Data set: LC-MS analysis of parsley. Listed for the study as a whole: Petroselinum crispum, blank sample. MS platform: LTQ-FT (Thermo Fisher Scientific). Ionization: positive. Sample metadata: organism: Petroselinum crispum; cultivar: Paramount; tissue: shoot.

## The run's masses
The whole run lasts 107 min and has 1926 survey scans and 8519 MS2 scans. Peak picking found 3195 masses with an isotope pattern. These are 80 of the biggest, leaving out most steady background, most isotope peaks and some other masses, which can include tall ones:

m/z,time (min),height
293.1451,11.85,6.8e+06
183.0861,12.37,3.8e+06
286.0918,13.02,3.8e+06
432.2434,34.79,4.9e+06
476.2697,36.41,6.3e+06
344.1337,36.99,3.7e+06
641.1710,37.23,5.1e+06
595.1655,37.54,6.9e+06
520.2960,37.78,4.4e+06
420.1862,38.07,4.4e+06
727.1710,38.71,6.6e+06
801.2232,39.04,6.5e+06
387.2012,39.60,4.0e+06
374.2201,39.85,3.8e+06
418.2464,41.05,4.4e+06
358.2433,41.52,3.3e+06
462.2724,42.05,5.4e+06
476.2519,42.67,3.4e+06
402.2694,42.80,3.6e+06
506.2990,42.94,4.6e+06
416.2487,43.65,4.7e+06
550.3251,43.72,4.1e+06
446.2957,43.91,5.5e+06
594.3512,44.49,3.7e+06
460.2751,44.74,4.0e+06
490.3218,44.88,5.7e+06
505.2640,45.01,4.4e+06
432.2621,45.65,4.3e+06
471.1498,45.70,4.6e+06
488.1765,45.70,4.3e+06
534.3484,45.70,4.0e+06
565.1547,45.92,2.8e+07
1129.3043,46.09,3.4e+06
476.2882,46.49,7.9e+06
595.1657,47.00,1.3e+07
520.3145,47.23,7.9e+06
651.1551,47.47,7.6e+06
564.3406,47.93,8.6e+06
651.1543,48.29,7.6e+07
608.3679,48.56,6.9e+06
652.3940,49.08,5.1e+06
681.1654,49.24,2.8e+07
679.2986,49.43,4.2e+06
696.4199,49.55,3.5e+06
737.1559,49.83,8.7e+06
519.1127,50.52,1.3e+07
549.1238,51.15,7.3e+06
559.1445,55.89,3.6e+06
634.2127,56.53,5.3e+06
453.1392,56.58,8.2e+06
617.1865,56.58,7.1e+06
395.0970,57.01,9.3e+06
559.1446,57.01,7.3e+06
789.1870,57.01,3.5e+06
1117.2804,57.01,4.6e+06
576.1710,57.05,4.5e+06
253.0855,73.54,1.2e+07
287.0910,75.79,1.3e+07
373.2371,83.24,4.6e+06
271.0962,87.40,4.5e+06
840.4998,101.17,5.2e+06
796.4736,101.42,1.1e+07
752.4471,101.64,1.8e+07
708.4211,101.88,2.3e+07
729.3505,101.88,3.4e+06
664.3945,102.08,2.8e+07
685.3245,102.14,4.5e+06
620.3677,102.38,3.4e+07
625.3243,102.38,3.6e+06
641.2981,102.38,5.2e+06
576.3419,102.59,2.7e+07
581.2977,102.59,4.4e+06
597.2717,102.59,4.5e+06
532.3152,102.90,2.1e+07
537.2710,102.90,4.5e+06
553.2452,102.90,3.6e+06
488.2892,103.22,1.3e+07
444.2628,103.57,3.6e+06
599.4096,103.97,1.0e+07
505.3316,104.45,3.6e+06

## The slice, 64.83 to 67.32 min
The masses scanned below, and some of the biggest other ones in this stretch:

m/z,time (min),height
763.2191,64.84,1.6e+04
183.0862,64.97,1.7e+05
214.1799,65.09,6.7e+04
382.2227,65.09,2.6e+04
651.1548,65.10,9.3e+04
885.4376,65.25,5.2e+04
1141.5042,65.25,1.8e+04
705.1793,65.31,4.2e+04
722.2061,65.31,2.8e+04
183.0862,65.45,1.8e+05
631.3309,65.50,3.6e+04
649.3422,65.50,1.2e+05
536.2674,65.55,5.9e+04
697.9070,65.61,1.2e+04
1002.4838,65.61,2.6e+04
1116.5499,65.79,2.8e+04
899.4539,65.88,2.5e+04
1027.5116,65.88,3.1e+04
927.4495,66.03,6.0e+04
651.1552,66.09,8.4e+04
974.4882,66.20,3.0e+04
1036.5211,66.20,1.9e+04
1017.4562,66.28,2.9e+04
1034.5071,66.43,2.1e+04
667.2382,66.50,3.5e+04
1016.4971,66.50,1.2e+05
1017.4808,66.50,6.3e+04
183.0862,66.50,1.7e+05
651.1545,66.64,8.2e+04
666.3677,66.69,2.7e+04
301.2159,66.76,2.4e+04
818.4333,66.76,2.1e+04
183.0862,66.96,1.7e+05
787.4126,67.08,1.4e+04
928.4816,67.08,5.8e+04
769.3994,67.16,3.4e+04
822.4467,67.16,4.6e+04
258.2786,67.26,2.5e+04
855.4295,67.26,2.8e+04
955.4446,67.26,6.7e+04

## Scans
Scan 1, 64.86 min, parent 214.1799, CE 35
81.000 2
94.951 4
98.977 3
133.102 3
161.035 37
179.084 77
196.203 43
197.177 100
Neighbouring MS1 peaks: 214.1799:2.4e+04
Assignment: Tentative composition C12H24NO2+. Some main peaks are unassigned, so the spectrum may be mixed.

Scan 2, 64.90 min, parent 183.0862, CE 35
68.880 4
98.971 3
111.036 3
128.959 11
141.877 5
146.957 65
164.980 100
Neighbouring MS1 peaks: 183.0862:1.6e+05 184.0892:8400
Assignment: Tentative composition C6H15O6+. Some main peaks are unassigned, so the spectrum may be mixed.

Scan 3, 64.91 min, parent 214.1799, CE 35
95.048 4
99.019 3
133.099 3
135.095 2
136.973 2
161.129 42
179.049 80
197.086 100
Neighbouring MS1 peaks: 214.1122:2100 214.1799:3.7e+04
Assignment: Tentative composition C12H24NO2+. This scan alone may not settle the call. Some main peaks are unassigned, so the spectrum may be mixed.

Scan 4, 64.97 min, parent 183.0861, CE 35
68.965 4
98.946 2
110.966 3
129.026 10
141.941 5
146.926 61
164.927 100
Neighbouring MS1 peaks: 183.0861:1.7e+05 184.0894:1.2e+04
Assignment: Tentative composition C6H15O6+. This scan alone may not settle the call. Some main peaks are unassigned, so the spectrum may be mixed.

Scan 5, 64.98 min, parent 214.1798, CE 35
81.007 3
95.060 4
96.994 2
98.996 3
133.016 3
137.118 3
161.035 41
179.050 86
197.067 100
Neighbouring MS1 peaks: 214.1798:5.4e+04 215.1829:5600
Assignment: Tentative composition C12H24NO2+. This scan alone may not settle the call. Some main peaks are unassigned, so the spectrum may be mixed.

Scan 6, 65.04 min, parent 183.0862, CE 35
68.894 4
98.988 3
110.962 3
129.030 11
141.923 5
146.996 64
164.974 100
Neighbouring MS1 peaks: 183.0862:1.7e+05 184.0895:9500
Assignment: Tentative composition C6H15O6+. Some main peaks are unassigned, so the spectrum may be mixed.

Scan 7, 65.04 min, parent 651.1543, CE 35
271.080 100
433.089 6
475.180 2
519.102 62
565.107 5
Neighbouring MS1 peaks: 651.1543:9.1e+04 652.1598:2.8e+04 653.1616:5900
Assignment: Ranked ion formulas (unconfirmed): C40H25F2N2O3S+, score 0.23.

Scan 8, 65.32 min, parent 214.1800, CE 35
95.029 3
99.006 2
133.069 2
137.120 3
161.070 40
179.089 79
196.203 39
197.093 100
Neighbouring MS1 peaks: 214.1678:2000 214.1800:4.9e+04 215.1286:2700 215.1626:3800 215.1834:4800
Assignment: Tentative composition C12H24NO2+. Some main peaks are unassigned, so the spectrum may be mixed.

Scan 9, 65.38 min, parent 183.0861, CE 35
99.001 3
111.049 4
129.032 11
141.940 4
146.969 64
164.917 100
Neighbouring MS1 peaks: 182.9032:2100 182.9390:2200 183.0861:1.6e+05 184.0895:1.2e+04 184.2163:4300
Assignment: Tentative composition C6H15O6+. This scan alone may not settle the call. Some main peaks are unassigned, so the spectrum may be mixed.

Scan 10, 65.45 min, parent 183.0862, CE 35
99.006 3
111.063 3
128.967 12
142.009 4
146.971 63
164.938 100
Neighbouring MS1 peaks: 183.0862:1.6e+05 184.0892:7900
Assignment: Tentative composition C6H15O6+. Some main peaks are unassigned, so the spectrum may be mixed.

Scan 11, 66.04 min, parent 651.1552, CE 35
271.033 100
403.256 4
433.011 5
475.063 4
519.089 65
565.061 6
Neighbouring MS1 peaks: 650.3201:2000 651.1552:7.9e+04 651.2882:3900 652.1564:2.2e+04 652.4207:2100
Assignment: Ranked ion formulas (unconfirmed): C21H37N2O17P2+, score 0.14.

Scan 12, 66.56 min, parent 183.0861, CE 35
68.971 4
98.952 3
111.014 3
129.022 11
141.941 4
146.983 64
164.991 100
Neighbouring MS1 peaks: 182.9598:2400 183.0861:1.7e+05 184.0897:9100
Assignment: Tentative composition C6H15O6+. Some main peaks are unassigned, so the spectrum may be mixed.

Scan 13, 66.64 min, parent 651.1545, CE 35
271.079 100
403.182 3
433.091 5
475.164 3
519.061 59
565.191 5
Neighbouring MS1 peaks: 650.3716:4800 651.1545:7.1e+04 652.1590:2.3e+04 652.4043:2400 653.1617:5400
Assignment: Ranked ion formulas (unconfirmed): C37H26F3N2O4S+, score 0.26; C40H25F2N2O3S+, score 0.24.

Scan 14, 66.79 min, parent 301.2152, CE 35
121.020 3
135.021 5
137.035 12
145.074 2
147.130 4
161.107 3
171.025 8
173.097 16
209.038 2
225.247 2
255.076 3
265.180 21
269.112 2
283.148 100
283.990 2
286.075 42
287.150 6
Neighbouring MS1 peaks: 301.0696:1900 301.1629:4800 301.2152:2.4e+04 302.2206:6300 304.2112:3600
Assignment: Tentative composition C20H29O2+. This scan alone may not settle the call. Some main peaks are unassigned, so the spectrum may be mixed.

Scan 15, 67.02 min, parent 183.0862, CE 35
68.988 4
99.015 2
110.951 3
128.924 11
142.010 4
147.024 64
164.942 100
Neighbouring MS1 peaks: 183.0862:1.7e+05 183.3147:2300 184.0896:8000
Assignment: Tentative composition C6H15O6+. Some main peaks are unassigned, so the spectrum may be mixed.

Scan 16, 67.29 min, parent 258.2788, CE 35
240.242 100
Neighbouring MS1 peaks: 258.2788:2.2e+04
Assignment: The ion is C16H36NO+. This scan alone may not settle the call. Some main peaks are unassigned, so the spectrum may be mixed.

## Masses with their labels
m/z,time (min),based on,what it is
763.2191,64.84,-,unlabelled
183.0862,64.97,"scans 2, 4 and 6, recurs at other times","tentatively C6H15O6+ (the spectrum may be mixed) (perhaps background, or a peak's tail)"
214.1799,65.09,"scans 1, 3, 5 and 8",tentatively C12H24NO2+ (the spectrum may be mixed)
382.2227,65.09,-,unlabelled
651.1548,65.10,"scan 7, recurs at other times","unlabelled (perhaps background, or a peak's tail)"
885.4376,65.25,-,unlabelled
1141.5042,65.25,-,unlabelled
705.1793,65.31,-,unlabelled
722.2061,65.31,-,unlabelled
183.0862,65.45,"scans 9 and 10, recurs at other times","tentatively C6H15O6+ (the spectrum may be mixed) (perhaps background, or a peak's tail)"
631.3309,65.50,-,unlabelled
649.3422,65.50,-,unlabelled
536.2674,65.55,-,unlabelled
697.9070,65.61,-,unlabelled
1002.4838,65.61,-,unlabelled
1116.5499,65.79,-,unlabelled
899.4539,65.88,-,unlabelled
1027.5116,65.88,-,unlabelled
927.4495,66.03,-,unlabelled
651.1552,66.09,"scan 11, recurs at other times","unlabelled (perhaps background, or a peak's tail)"
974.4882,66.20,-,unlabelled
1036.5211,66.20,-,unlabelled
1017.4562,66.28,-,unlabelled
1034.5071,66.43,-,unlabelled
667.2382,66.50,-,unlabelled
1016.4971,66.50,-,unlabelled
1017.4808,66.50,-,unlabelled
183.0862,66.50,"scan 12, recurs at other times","tentatively C6H15O6+ (the spectrum may be mixed) (perhaps background, or a peak's tail)"
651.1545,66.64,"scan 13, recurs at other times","unlabelled (perhaps background, or a peak's tail)"
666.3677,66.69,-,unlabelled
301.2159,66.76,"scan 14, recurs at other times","tentatively C20H29O2+ (the spectrum may be mixed) (perhaps background, or a peak's tail)"
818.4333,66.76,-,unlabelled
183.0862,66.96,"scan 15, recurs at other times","tentatively C6H15O6+ (the spectrum may be mixed) (perhaps background, or a peak's tail)"
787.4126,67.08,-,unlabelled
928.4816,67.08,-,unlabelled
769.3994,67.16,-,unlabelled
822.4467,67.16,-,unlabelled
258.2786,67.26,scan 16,probably C16H36NO+ (the spectrum may be mixed)
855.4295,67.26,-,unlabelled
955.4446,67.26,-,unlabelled